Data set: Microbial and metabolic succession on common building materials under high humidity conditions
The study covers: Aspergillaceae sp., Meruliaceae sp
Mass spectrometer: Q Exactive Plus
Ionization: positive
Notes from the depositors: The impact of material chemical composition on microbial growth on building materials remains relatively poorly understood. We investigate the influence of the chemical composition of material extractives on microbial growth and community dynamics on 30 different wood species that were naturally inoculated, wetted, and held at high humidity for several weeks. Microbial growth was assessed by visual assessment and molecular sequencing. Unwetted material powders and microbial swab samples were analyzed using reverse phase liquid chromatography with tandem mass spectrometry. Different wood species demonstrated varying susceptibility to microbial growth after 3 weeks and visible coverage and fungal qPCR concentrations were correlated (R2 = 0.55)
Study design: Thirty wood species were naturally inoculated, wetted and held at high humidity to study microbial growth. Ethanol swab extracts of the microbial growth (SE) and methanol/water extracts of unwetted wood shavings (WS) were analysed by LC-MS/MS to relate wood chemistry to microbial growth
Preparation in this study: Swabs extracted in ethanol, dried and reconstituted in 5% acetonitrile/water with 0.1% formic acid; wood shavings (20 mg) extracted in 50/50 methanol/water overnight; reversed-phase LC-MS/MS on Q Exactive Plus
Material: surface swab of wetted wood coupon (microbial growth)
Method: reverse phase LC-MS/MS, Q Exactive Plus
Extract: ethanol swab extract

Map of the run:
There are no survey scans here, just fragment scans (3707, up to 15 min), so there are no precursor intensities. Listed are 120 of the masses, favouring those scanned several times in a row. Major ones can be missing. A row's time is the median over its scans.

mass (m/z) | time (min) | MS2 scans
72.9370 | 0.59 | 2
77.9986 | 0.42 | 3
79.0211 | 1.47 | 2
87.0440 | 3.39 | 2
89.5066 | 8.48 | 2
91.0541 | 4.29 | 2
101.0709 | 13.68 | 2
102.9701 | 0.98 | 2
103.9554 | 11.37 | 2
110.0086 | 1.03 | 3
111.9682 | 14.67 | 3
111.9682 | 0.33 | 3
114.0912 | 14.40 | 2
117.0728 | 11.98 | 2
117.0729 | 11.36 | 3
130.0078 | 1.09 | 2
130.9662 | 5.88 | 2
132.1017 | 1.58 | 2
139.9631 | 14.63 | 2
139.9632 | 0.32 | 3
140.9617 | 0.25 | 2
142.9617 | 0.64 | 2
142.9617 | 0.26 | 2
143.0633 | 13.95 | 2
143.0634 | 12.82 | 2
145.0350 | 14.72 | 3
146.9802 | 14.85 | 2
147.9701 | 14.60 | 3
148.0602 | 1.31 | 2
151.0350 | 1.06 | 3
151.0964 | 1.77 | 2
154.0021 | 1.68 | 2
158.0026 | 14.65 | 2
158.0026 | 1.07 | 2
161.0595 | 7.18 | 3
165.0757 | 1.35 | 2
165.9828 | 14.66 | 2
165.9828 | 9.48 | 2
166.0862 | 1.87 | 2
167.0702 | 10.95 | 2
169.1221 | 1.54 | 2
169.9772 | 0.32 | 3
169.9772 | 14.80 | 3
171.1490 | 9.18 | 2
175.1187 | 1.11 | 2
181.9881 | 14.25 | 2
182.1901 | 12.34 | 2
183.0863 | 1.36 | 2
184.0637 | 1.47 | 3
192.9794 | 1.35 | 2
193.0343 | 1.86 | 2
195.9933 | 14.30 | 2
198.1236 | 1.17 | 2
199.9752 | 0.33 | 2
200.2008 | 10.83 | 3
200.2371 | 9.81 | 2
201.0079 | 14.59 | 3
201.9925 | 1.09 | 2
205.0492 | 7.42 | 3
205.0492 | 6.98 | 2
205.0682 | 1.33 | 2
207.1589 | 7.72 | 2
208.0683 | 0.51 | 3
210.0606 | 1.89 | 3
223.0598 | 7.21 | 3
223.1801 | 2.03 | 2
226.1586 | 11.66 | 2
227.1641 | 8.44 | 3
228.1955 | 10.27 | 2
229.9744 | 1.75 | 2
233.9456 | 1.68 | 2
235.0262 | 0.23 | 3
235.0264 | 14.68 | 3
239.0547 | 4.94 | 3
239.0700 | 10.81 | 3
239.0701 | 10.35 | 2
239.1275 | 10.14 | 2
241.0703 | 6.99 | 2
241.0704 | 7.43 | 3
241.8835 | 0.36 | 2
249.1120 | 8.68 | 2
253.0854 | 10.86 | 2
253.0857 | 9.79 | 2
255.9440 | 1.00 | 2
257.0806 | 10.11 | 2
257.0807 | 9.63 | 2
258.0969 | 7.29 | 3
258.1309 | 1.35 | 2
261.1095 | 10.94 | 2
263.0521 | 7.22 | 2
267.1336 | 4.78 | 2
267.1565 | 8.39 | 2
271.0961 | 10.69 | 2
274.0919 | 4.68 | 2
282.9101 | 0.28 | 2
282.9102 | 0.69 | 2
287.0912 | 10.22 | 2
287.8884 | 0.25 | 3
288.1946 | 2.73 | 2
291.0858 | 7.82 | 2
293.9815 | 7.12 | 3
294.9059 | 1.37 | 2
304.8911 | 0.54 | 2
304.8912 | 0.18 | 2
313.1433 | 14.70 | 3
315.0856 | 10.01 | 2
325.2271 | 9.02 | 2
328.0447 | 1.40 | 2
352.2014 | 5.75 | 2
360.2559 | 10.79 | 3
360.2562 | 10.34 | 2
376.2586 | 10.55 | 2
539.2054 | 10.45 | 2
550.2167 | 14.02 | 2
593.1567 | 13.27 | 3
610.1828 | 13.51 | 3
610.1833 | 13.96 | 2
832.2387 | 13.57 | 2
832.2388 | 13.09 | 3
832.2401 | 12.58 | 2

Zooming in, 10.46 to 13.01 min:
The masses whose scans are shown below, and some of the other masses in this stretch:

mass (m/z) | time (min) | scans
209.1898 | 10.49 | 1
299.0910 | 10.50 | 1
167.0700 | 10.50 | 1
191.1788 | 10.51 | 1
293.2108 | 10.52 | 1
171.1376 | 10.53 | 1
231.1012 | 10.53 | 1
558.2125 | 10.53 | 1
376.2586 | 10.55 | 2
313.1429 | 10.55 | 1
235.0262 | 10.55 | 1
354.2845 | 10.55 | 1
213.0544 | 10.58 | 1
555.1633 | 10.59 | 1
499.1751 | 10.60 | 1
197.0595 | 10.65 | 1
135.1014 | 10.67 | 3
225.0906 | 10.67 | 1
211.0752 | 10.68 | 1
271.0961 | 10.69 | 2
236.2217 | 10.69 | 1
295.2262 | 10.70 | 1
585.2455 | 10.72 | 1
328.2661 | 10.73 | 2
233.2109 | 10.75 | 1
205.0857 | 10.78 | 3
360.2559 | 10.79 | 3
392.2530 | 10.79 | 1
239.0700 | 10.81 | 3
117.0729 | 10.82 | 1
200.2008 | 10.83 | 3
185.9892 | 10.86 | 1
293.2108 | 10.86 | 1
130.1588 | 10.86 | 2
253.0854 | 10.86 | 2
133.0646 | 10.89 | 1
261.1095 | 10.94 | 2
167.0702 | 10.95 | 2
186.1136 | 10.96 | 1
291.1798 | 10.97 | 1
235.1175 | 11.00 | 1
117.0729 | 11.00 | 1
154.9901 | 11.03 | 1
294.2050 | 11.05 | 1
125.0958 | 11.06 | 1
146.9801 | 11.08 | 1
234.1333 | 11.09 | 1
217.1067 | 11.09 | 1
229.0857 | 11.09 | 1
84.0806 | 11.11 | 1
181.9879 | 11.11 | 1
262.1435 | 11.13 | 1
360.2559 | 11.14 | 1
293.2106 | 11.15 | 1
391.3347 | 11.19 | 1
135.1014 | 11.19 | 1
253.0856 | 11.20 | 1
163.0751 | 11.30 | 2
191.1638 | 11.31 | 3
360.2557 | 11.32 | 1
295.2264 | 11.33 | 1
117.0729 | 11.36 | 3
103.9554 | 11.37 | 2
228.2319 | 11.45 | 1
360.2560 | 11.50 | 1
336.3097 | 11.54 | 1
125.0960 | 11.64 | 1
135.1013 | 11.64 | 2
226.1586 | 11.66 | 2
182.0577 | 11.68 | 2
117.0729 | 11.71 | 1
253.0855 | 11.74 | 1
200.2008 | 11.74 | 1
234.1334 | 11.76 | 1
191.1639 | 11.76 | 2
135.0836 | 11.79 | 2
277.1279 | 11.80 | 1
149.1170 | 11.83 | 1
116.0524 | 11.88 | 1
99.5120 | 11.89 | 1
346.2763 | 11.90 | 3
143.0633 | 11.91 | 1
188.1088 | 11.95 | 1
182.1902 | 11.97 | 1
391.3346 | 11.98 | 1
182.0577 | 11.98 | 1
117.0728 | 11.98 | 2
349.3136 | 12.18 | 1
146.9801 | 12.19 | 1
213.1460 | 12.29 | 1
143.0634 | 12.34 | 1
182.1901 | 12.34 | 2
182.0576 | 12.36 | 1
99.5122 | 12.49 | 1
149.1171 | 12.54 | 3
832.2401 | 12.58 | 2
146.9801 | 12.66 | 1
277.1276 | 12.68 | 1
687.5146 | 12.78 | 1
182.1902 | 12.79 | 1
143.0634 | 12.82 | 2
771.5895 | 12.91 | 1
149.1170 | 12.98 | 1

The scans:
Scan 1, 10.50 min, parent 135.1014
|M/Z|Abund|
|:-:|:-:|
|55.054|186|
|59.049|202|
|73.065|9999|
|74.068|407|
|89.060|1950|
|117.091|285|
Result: Likely 2-(2-Ethoxyethoxy)ethanol, CCOCCOCCO (C6H14O3, [M+H]+). Confidence 0.80. Likely class: Organooxygen compounds.
Chance of each structure for C6H14O3 [M+H]+:
- 2-(2-Ethoxyethoxy)ethanol, CCOCCOCCO: 0.80
- not listed: 0.20
Peak formulas, by exact mass:
- 89.060: C4H9O2+ loss of C2H6O
- 73.065: C4H9O+ from *CCOCC

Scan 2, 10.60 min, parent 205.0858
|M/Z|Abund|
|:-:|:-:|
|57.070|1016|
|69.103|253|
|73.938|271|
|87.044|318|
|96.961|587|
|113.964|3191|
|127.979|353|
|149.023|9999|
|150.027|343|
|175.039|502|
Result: Tentatively Monobutyl phthalate, CCCCOC(=O)c1ccccc1C(=O)O or a related isomer (C12H14O4, [M+H-H2O]+). Confidence 0.65.
Chance of each structure for C12H14O4 [M+H-H2O]+:
- Monobutyl phthalate, CCCCOC(=O)c1ccccc1C(=O)O: 0.26
- not listed: 0.74
Peak formulas, by exact mass:
- 175.039: C10H7O3+ loss of C2H6
- 149.023: C8H5O3+ loss of C4H8
- 57.070: C4H9+ loss of C8H4O3

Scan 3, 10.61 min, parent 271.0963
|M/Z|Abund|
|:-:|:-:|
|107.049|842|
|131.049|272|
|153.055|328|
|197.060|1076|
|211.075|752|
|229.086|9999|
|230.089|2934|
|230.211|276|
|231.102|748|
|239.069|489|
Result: The ion is C16H15O4+. May be an in-source fragment. Confidence 1.00.
Peak formulas, by exact mass:
- 239.069: C15H11O3+ loss of CH4O
- 229.086: C14H13O3+ loss of C2H2O
- 211.075: C14H11O2+ loss of C2H4O2
- 197.060: C13H9O2+ loss of C3H6O2
- 107.049: C7H7O+ loss of C9H8O3

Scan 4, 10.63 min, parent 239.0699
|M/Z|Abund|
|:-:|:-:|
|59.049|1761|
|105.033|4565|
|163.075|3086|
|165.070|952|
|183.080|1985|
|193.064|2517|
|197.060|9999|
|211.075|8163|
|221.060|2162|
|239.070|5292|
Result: The ion is C15H11O3+. Confidence 1.00.
Peak formulas, by exact mass:
- 239.070: precursor
- 221.060: C15H9O2+ loss of H2O
- 211.075: C14H11O2+ loss of CO
- 197.060: C13H9O2+ loss of C2H2O
- 193.064: C14H9O+ loss of CH2O2
- 183.080: C13H11O+ loss of C2O2
- 165.070: C13H9+ loss of C2H2O3
- 105.033: C7H5O+ loss of C8H6O2

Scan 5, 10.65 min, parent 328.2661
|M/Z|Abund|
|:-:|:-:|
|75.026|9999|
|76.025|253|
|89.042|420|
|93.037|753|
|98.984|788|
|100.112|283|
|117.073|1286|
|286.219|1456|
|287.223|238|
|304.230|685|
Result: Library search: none. Ranked ion formulas (unconfirmed): C19H38NOS+ 0.16. Precursor loses C3H6 to 286.219.

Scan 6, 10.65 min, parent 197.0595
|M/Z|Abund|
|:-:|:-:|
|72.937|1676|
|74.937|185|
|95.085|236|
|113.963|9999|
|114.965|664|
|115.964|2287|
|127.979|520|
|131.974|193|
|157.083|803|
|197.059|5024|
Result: The ion is C13H9O2+. May be an in-source fragment. Much of the strong signal is not assigned to this ion.

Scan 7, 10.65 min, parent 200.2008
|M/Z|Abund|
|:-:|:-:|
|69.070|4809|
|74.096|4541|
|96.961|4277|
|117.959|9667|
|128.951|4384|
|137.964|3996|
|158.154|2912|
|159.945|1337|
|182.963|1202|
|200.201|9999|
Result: C12H26NO+; most likely C12H25NO as [M+H]+. No structure assigned. Much of the strong signal is not assigned to this ion.

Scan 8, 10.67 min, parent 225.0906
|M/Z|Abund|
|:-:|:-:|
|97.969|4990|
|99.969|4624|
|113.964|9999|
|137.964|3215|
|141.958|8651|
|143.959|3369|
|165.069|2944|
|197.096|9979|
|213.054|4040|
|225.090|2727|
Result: Best ion formula, uncertain: C15H13O2+. A better scan would help confirm this. Much of the strong signal is not assigned to this ion.

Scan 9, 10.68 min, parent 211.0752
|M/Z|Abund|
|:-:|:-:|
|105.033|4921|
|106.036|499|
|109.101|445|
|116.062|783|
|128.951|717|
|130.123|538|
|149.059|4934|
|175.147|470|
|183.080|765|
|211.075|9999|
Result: C14H11O2+; most likely C14H10O2 as [M+H]+. No structure assigned.

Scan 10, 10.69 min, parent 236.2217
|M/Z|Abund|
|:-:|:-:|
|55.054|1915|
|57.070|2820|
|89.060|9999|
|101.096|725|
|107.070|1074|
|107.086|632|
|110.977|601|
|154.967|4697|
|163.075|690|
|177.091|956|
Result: Tentatively 1-[2-(2-butoxyethoxy)ethoxy]butane, CCCCOCCOCCOCCCC (C12H26O3, [M+NH4]+). Confidence 0.53. Likely class: Organooxygen compounds.
Chance of each structure for C12H26O3 [M+NH4]+:
- 1-[2-(2-butoxyethoxy)ethoxy]butane, CCCCOCCOCCOCCCC: 0.53
- not listed: 0.47
Peak formulas, by exact mass:
- 107.086: C8H11+
- 107.070: C4H11O3+ loss of C8H19N
- 101.096: C6H13O+
- 57.070: C4H9+
- 55.054: C4H7+

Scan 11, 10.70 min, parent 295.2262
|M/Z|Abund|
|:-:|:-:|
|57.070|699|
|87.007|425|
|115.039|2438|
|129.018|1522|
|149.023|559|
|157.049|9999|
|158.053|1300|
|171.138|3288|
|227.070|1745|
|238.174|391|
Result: The ion is C18H31O3+. A better scan would help confirm this. Much of the strong signal is not assigned to this ion.

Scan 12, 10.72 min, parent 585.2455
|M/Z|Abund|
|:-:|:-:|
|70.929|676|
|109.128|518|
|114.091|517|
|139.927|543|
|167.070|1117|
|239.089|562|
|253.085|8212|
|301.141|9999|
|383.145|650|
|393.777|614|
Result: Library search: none. Ranked ion formulas (unconfirmed): C33H38NaO8+ 0.42.

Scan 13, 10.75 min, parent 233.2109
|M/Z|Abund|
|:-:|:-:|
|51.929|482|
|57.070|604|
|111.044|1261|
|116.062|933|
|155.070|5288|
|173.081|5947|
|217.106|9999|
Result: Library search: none. Formula: undetermined. Fragments with one fitting formula: 57.070 C4H9+.

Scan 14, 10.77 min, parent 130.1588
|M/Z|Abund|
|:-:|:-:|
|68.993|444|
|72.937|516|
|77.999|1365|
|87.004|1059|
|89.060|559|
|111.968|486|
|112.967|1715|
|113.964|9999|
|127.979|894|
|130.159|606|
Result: Best ion formula, uncertain: C8H20N+. May be an in-source fragment. Much of the strong signal is not assigned to this ion.

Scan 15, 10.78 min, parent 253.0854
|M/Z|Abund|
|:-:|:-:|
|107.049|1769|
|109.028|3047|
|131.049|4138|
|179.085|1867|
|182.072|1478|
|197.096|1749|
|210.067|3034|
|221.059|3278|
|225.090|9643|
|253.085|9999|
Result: The ion is C16H13O3+. Confidence 1.00.
Peak formulas, by exact mass:
- 253.085: precursor
- 225.090: C15H13O2+ loss of CO
- 221.059: C15H9O2+ loss of CH4O
- 210.067: C14H10O2+•
- 197.096: C14H13O+ loss of C2O2
- 182.072: C13H10O+•
- 179.085: C14H11+ loss of C2H2O3
- 131.049: C9H7O+ loss of C7H6O2
- 109.028: C6H5O2+ loss of C10H8O
- 107.049: C7H7O+ loss of C9H6O2

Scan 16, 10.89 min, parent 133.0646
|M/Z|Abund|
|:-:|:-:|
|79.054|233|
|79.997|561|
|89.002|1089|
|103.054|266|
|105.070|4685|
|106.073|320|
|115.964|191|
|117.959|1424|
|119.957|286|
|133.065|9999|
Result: The ion is C9H9O+. Confidence 1.00.
Peak formulas, by exact mass:
- 133.065: precursor
- 105.070: C8H9+ loss of CO
- 103.054: C8H7+ loss of CH2O
- 79.054: C6H7+ loss of C3H2O

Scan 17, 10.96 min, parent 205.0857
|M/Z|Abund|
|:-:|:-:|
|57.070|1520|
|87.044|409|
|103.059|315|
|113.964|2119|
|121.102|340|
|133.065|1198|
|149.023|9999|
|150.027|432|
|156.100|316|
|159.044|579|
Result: The ion is C12H13O3+. Confidence 1.00.
Peak formulas, by exact mass:
- 159.044: C10H7O2+ loss of C2H6O
- 149.023: C8H5O3+ loss of C4H8
- 133.065: C9H9O+ loss of C3H4O2
- 87.044: C4H7O2+ loss of C8H6O
- 57.070: C4H9+ loss of C8H4O3

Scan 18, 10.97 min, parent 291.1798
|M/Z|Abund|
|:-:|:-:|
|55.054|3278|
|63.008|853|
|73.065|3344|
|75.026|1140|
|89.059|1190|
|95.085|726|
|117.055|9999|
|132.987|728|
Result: C14H27O6+; most likely C14H26O6 as [M+H]+. No structure assigned. Confidence 0.94.
Chance of each structure for C14H26O6 [M+H]+:
- CC(OC(=O)OC(C)(C)C)C(C)OC(=O)OC(C)(C)C: 0.08
- CC(C)COC(=O)OC(C)C(C)OC(=O)OCC(C)C: 0.04
- butan-2-yl 3-butan-2-yloxycarbonyloxybutan-2-yl carbonate, CCC(C)OC(=O)OC(C)C(C)OC(=O)OC(C)CC: 0.04
- not listed: 0.84
Peak formulas, by exact mass:
- 117.055: C5H9O3+ loss of C9H18O3
- 95.085: C7H11+ loss of C7H16O6
- 89.059: C4H9O2+
- 73.065: C4H9O+
- 63.008: CH3O3+
- 55.054: C4H7+

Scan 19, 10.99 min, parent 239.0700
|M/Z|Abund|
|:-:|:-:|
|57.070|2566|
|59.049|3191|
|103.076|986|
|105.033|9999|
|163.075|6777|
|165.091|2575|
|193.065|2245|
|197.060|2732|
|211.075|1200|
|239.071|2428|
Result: The ion is C15H11O3+. Confidence 0.98.
Peak formulas, by exact mass:
- 239.071: precursor
- 211.075: C14H11O2+ loss of CO
- 197.060: C13H9O2+ loss of C2H2O
- 193.065: C14H9O+ loss of CH2O2
- 105.033: C7H5O+ loss of C8H6O2

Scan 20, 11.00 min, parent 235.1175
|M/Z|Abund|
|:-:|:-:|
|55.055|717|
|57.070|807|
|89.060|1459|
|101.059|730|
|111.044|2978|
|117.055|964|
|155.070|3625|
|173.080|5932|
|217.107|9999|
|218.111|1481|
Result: C10H19O6+; most likely C10H18O6 as [M+H]+. No structure assigned. Confidence 0.99.
Chance of each structure for C10H18O6 [M+H]+:
- bis(2-hydroxyethyl) hexanedioate, O=C(CCCCC(=O)OCCO)OCCO: 0.31
- bis(2-hydroxyethyl) 2,3-dimethylbutanedioate, CC(C(=O)OCCO)C(C)C(=O)OCCO: 0.03
- not listed: 0.66
Peak formulas, by exact mass:
- 217.107: C10H17O5+ loss of H2O
- 173.080: C8H13O4+ loss of C2H6O2
- 155.070: C8H11O3+
- 117.055: C5H9O3+ loss of C5H10O3
- 111.044: C6H7O2+
- 101.059: C5H9O2+ loss of C5H10O4
- 89.060: C4H9O2+ loss of C6H10O4
- 57.070: C4H9+ loss of C6H10O6
- 55.055: C4H7+ loss of C6H12O6

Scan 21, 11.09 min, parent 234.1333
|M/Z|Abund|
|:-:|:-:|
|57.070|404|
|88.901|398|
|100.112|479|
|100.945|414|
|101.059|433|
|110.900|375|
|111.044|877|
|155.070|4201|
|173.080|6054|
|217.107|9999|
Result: The ion is C10H20NO5+. Confidence 1.00.
Peak formulas, by exact mass:
- 217.107: C10H17O5+ loss of NH3
- 173.080: C8H13O4+ loss of C2H7NO
- 155.070: C8H11O3+
- 111.044: C6H7O2+
- 101.059: C5H9O2+ loss of C5H11NO3
- 57.070: C4H9+ loss of C6H11NO5

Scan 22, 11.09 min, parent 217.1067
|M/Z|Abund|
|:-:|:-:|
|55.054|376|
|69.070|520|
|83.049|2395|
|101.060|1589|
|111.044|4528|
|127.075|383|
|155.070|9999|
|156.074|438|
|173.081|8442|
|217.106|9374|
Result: The ion is C10H17O5+. Confidence 0.99.
Peak formulas, by exact mass:
- 217.106: precursor
- 173.081: C8H13O4+ loss of C2H4O
- 155.070: C8H11O3+ loss of C2H6O2
- 111.044: C6H7O2+ loss of C4H10O3
- 101.060: C5H9O2+ loss of C5H8O3
- 83.049: C5H7O+ loss of C5H10O4
- 69.070: C5H9+ loss of C5H8O5

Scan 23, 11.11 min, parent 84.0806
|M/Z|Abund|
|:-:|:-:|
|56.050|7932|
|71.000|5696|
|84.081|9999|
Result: The ion is C5H10N+. Confidence 1.00.
Chance of each structure for C5H9N [M+H]+:
- Pentanenitrile, CCCCC#N: 0.14
- 2-Methylbutyronitrile, CCC(C)C#N: 0.06
- not listed: 0.80
Peak formulas, by exact mass:
- 84.081: precursor
- 56.050: C3H6N+ loss of C2H4

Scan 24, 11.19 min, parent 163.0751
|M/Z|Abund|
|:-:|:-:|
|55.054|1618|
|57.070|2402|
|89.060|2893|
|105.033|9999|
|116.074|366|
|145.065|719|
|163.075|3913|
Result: The ion is C10H11O2+. Confidence 1.00.
Peak formulas, by exact mass:
- 163.075: precursor
- 145.065: C10H9O+ loss of H2O
- 105.033: C7H5O+ loss of C3H6O
- 55.054: C4H7+ loss of C6H4O2

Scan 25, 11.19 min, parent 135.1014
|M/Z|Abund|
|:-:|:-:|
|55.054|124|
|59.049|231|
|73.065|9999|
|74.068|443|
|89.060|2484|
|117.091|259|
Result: The ion is C6H15O3+. Confidence 1.00. Likely class: Organooxygen compounds.
Peak formulas, by exact mass:
- 89.060: C4H9O2+ loss of C2H6O
- 73.065: C4H9O+ loss of C2H6O2

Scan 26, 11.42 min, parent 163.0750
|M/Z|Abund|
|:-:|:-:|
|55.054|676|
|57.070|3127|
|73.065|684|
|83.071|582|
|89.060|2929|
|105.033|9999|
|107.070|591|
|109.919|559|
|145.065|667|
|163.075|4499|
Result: The ion is C10H11O2+. Confidence 1.00.
Peak formulas, by exact mass:
- 163.075: precursor
- 145.065: C10H9O+ loss of H2O
- 105.033: C7H5O+ loss of C3H6O
- 55.054: C4H7+ loss of C6H4O2

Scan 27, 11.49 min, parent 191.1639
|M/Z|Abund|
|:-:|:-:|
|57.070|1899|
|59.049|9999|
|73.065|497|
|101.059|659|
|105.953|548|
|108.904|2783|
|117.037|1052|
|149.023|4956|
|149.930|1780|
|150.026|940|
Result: C10H23O3+; most likely C10H22O3 as [M+H]+. No structure assigned. Confidence 0.97. Likely class: Organooxygen compounds.
Chance of each structure for C10H22O3 [M+H]+:
- 1-(1-butoxypropan-2-yloxy)propan-2-ol, CCCCOCC(C)OCC(C)O: 0.17
- 3-(3-butoxypropoxy)propan-1-ol, CCCCOCCCOCCCO (in silico): 0.03
- not listed: 0.80
Peak formulas, by exact mass:
- 101.059: C5H9O2+
- 73.065: C4H9O+ loss of C6H14O2
- 59.049: C3H7O+ loss of C7H16O2
- 57.070: C4H9+ loss of C6H14O3

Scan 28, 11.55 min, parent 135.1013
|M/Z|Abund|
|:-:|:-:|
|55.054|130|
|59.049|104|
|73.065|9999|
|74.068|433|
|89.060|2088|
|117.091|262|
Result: The ion is C6H15O3+. Confidence 1.00. Likely class: Organooxygen compounds.
Peak formulas, by exact mass:
- 89.060: C4H9O2+ loss of C2H6O
- 73.065: C4H9O+ loss of C2H6O2

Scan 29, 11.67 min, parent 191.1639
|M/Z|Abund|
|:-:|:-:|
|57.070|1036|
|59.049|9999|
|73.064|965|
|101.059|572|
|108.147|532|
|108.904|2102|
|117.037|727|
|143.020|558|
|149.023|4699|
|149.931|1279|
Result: C10H23O3+; most likely C10H22O3 as [M+H]+. No structure assigned. Confidence 0.96. Likely class: Organooxygen compounds.
Chance of each structure for C10H22O3 [M+H]+:
- 1-(1-butoxypropan-2-yloxy)propan-2-ol, CCCCOCC(C)OCC(C)O: 0.17
- 3-(3-butoxypropoxy)propan-1-ol, CCCCOCCCOCCCO (in silico): 0.03
- not listed: 0.80
Peak formulas, by exact mass:
- 101.059: C5H9O2+
- 73.064: C4H9O+ loss of C6H14O2
- 59.049: C3H7O+ loss of C7H16O2
- 57.070: C4H9+ loss of C6H14O3

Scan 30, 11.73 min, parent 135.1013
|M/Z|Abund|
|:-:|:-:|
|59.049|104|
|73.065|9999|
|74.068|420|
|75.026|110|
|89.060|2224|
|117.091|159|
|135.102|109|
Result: The ion is C6H15O3+. Confidence 1.00.
Peak formulas, by exact mass:
- 135.102: precursor
- 89.060: C4H9O2+ loss of C2H6O
- 73.065: C4H9O+ loss of C2H6O2

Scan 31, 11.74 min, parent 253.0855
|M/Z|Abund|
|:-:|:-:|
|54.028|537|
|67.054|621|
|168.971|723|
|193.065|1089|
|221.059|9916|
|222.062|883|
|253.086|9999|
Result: The ion is C16H13O3+. Confidence 0.99.
Peak formulas, by exact mass:
- 253.086: precursor
- 221.059: C15H9O2+ loss of CH4O
- 193.065: C14H9O+ loss of C2H4O2
- 67.054: C5H7+ loss of C11H6O3

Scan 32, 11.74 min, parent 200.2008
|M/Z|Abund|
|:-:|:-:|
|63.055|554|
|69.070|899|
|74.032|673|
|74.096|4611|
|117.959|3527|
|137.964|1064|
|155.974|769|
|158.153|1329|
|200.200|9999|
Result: C12H26NO+; most likely C12H25NO as [M+H]+. No structure assigned. Confidence 0.83.
Chance of each structure for C12H25NO [M+H]+:
- N,N-diethyloctanamide, CCCCCCCC(=O)N(CC)CC: 0.16
- not listed: 0.84
Peak formulas, by exact mass:
- 200.200: precursor
- 158.153: C9H20NO+ loss of C3H6
- 74.096: C4H12N+ loss of C8H14O
- 69.070: C5H9+ loss of C7H17NO

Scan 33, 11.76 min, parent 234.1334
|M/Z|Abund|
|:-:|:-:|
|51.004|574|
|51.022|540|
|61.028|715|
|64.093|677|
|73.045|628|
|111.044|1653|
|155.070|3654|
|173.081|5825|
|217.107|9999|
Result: Likely Lactone G (AA-DEG), O=C1CCCCC(=O)OCCOCCO1 (C10H16O5, [M+NH4]+). Confidence 0.83.
Chance of each structure for C10H16O5 [M+NH4]+:
- Lactone G (AA-DEG), O=C1CCCCC(=O)OCCOCCO1: 0.83
- not listed: 0.17
Peak formulas, by exact mass:
- 217.107: C10H17O5+ loss of NH3
- 173.081: C8H13O4+ loss of C2H7NO
- 155.070: C8H11O3+
- 111.044: C6H7O2+
- 61.028: C2H5O2+ loss of C8H15NO3
- 51.022: C4H3+

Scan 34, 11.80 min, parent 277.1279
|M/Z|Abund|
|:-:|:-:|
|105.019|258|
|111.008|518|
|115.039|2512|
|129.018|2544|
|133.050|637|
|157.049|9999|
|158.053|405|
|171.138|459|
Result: C12H20O7, seen as [M+H]+. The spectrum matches Triethyl citrate, C(C(=O)OCC)C(O)(CC(=O)OCC)C(=O)OCC (MSI level 2). Belongs to Carboxylic acids and derivatives.
Peak formulas, by exact mass:
- 157.049: C7H9O4+ loss of C5H12O3
- 133.050: C5H9O4+ loss of C7H12O3
- 129.018: C5H5O4+ loss of C7H16O3
- 115.039: C5H7O3+ loss of C7H14O4
- 111.008: C5H3O3+
- 105.019: C3H5O4+ loss of C9H16O3

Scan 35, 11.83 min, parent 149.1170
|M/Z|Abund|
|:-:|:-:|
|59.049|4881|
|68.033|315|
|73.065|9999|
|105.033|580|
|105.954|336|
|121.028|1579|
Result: C7H17O3+; most likely C7H16O3 as [M+H]+. No structure assigned. Confidence 0.98. Likely class: Organooxygen compounds.
Chance of each structure for C7H16O3 [M+H]+:
- 1-(1-methoxypropan-2-yloxy)propan-2-ol, COCC(C)OCC(C)O: 0.21
- 2-(2-methoxypropoxy)propan-1-ol, COC(C)COC(C)CO: 0.03
- not listed: 0.76
Peak formulas, by exact mass:
- 73.065: C4H9O+ loss of C3H8O2
- 59.049: C3H7O+ loss of C4H10O2

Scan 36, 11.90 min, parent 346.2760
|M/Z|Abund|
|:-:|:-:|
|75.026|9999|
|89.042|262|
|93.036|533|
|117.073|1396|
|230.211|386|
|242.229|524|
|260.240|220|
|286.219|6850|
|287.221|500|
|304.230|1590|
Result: Formula C19H39NO2S ([M+H]+), rings plus double bonds: 1. No structure assigned.
Peak formulas, by exact mass:
- 304.230: C16H34NO2S+ loss of C3H6
- 286.219: C16H32NOS+ loss of C3H8O
- 117.073: C6H13S+
- 93.036: C3H9OS+
- 75.026: C3H7S+

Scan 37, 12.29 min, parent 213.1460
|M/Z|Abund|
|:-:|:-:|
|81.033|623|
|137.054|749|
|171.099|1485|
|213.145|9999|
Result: C10H22NaO3+; most likely C10H22O3 as [M+Na]+. No structure assigned. This ion alone may not settle the call. Confidence 0.90.
Peak formulas, by exact mass:
- 213.145: precursor
- 171.099: C7H16NaO3+ loss of C3H6

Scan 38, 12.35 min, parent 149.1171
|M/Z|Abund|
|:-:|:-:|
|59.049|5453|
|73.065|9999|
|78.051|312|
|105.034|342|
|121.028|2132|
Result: C7H17O3+; most likely C7H16O3 as [M+H]+. No structure assigned. Confidence 0.98.
Chance of each structure for C7H16O3 [M+H]+:
- 1-(1-methoxypropan-2-yloxy)propan-2-ol, COCC(C)OCC(C)O: 0.21
- 2-(2-methoxypropoxy)propan-1-ol, COC(C)COC(C)CO: 0.03
- not listed: 0.76
Peak formulas, by exact mass:
- 73.065: C4H9O+ loss of C3H8O2
- 59.049: C3H7O+ loss of C4H10O2

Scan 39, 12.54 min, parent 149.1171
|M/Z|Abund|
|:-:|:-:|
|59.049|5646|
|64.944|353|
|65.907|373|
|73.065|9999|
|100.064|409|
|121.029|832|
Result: C7H17O3+; most likely C7H16O3 as [M+H]+. No structure assigned. Confidence 0.98.
Chance of each structure for C7H16O3 [M+H]+:
- 1-(1-methoxypropan-2-yloxy)propan-2-ol, COCC(C)OCC(C)O: 0.21
- 2-(2-methoxypropoxy)propan-1-ol, COC(C)COC(C)CO: 0.03
- not listed: 0.76
Peak formulas, by exact mass:
- 73.065: C4H9O+ loss of C3H8O2
- 59.049: C3H7O+ loss of C4H10O2

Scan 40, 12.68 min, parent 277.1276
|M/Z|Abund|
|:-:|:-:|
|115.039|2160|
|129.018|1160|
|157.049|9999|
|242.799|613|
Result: C12H20O7, seen as [M+H]+; assigned to Triethyl citrate, CCOC(=O)CC(O)(CC(=O)OCC)C(=O)OCC. Confidence 0.96. Likely class: Carboxylic acids and derivatives.
Chance of each structure for C12H20O7 [M+H]+:
- Triethyl citrate, CCOC(=O)CC(O)(CC(=O)OCC)C(=O)OCC: 0.96
- not listed: 0.04
Peak formulas, by exact mass:
- 157.049: C7H9O4+ loss of C5H12O3
- 129.018: C5H5O4+ loss of C7H16O3
- 115.039: C5H7O3+ loss of C7H14O4

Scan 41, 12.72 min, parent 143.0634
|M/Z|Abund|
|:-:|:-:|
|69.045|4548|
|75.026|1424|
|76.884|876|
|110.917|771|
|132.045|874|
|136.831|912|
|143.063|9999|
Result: C6H11N2S+; most likely C6H10N2S as [M+H]+. No structure assigned. Confidence 0.91.
Chance of each structure for C6H10N2S [M+H]+:
- 3-imidazol-1-ylpropane-1-thiol, SCCCn1ccnc1: 0.13
- 2-pyrazol-1-ylpropane-2-thiol, CC(C)(S)n1cccn1: 0.04
- 1-imidazol-1-ylpropane-2-thiol, CC(S)Cn1ccnc1: 0.03
- not listed: 0.80
Peak formulas, by exact mass:
- 143.063: precursor
- 75.026: C3H7S+ loss of C3H4N2
- 69.045: C3H5N2+ loss of C3H6S

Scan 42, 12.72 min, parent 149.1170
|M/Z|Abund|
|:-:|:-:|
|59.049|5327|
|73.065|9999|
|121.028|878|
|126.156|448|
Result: C7H17O3+; most likely C7H16O3 as [M+H]+. No structure assigned. Confidence 0.98. Likely class: Organooxygen compounds.
Chance of each structure for C7H16O3 [M+H]+:
- 1-(1-methoxypropan-2-yloxy)propan-2-ol, COCC(C)OCC(C)O: 0.21
- 2-(2-methoxypropoxy)propan-1-ol, COC(C)COC(C)CO: 0.03
- not listed: 0.76
Peak formulas, by exact mass:
- 73.065: C4H9O+ loss of C3H8O2
- 59.049: C3H7O+ loss of C4H10O2

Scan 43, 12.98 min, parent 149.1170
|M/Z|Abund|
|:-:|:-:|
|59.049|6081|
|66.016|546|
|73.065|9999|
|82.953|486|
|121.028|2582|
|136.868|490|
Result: C7H17O3+; most likely C7H16O3 as [M+H]+. No structure assigned. Confidence 0.98. Likely class: Organooxygen compounds.
Chance of each structure for C7H16O3 [M+H]+:
- 1-(1-methoxypropan-2-yloxy)propan-2-ol, COCC(C)OCC(C)O: 0.21
- 2-(2-methoxypropoxy)propan-1-ol, COC(C)COC(C)CO: 0.03
- not listed: 0.76
Peak formulas, by exact mass:
- 73.065: C4H9O+ loss of C3H8O2
- 59.049: C3H7O+ loss of C4H10O2

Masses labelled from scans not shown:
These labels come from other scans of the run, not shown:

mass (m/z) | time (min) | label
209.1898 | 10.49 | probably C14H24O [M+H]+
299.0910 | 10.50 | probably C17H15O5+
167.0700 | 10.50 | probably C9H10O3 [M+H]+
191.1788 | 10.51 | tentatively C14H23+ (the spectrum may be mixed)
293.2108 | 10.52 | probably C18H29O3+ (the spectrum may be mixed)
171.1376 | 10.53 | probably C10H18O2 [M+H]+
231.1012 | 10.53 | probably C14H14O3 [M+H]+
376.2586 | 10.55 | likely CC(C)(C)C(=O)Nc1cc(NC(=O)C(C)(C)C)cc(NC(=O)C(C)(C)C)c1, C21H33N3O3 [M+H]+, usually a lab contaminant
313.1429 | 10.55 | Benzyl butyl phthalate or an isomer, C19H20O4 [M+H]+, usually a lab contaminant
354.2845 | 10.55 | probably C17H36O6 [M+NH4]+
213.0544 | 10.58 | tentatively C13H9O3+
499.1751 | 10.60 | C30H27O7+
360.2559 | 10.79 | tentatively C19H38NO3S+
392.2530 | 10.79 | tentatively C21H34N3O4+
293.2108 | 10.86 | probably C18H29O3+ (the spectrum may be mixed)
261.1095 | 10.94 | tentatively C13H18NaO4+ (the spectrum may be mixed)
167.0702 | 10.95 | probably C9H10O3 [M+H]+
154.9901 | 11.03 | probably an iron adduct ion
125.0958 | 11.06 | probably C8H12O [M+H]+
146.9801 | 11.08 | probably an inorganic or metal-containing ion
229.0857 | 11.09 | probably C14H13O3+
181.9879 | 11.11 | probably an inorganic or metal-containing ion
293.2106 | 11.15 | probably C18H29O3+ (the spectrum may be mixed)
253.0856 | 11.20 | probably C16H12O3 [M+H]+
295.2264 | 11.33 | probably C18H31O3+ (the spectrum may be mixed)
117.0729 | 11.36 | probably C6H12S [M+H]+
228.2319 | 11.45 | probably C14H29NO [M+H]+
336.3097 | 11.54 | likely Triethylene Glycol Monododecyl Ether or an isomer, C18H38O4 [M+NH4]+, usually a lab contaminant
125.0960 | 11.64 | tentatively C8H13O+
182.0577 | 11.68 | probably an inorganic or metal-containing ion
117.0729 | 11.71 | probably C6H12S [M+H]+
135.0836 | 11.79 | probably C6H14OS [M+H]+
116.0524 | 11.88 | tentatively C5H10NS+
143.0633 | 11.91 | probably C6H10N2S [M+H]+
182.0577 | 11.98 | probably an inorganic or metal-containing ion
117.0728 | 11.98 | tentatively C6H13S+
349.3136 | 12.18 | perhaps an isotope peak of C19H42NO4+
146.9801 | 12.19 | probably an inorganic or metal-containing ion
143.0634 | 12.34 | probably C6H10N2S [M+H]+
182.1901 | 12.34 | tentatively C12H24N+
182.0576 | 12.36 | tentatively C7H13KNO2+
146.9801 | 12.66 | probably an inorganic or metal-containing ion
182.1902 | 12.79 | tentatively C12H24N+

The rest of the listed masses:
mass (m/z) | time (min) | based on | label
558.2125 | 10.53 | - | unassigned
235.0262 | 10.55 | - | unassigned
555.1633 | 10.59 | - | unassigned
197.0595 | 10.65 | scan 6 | probably C13H9O2+ (the spectrum may be mixed)
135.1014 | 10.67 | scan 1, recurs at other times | likely 2-(2-Ethoxyethoxy)ethanol, C6H14O3 [M+H]+, usually a lab contaminant (perhaps background, or a peak's tail)
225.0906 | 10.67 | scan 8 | tentatively C15H13O2+ (the spectrum may be mixed)
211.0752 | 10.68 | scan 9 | probably C14H10O2 [M+H]+
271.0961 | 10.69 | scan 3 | C16H15O4+
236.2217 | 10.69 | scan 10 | tentatively 1-[2-(2-butoxyethoxy)ethoxy]butane, C12H26O3 [M+NH4]+, usually a lab contaminant
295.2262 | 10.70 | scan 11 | probably C18H31O3+ (the spectrum may be mixed)
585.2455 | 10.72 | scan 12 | unassigned
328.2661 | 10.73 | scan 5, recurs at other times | unassigned (perhaps background, or a peak's tail)
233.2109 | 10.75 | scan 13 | unassigned
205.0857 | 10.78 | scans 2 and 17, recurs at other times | tentatively Monobutyl phthalate or an isomer, C12H14O4 [M+H-H2O]+, usually a lab contaminant (perhaps background, or a peak's tail)
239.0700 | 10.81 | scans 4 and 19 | C15H11O3+
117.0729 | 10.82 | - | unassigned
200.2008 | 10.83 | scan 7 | probably C12H25NO [M+H]+ (the spectrum may be mixed)
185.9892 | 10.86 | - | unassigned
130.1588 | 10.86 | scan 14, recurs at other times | tentatively C8H20N+ (the spectrum may be mixed) (perhaps background, or a peak's tail)
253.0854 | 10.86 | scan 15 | C16H13O3+
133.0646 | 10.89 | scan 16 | C9H9O+
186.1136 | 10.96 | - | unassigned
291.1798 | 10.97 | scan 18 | probably C14H26O6 [M+H]+
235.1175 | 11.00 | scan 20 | probably C10H18O6 [M+H]+
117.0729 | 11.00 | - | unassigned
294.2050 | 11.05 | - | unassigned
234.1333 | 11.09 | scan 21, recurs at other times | C10H20NO5+ (perhaps background, or a peak's tail)
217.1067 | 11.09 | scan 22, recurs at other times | C10H17O5+ (perhaps background, or a peak's tail)
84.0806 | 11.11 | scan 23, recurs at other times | C5H10N+ (perhaps background, or a peak's tail)
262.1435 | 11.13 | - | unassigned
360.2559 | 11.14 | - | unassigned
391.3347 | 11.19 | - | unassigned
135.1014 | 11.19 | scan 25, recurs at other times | C6H15O3+ (perhaps background, or a peak's tail)
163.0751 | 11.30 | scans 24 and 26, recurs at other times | C10H11O2+ (perhaps background, or a peak's tail)
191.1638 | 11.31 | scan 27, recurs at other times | probably C10H22O3 [M+H]+ (perhaps background, or a peak's tail)
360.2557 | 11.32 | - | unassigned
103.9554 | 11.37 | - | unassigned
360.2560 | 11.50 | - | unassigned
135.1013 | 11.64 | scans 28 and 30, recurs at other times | C6H15O3+ (perhaps background, or a peak's tail)
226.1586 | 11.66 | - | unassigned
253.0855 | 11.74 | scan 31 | C16H13O3+
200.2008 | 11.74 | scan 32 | probably C12H25NO [M+H]+
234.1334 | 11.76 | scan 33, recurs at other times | likely Lactone G (AA-DEG), C10H16O5 [M+NH4]+, usually a lab contaminant (perhaps background, or a peak's tail)
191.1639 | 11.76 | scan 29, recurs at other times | probably C10H22O3 [M+H]+ (perhaps background, or a peak's tail)
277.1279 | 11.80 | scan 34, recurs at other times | putatively Triethyl citrate, C12H20O7 [M+H]+, usually a lab contaminant (perhaps background, or a peak's tail)
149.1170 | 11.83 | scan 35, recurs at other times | probably C7H16O3 [M+H]+ (perhaps background, or a peak's tail)
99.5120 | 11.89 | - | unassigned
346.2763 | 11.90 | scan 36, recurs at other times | probably C19H39NO2S [M+H]+ (perhaps background, or a peak's tail)
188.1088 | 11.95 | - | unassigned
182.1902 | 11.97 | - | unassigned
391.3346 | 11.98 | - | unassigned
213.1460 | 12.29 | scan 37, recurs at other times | probably C10H22O3 [M+Na]+ (perhaps background, or a peak's tail)
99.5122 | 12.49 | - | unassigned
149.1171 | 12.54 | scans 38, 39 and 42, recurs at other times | probably C7H16O3 [M+H]+ (perhaps background, or a peak's tail)
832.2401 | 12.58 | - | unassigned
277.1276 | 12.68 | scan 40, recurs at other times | Triethyl citrate, C12H20O7 [M+H]+, usually a lab contaminant (perhaps background, or a peak's tail)
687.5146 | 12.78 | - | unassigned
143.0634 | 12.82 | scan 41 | probably C6H10N2S [M+H]+
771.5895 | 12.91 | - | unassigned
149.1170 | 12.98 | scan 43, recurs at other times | probably C7H16O3 [M+H]+ (perhaps background, or a peak's tail)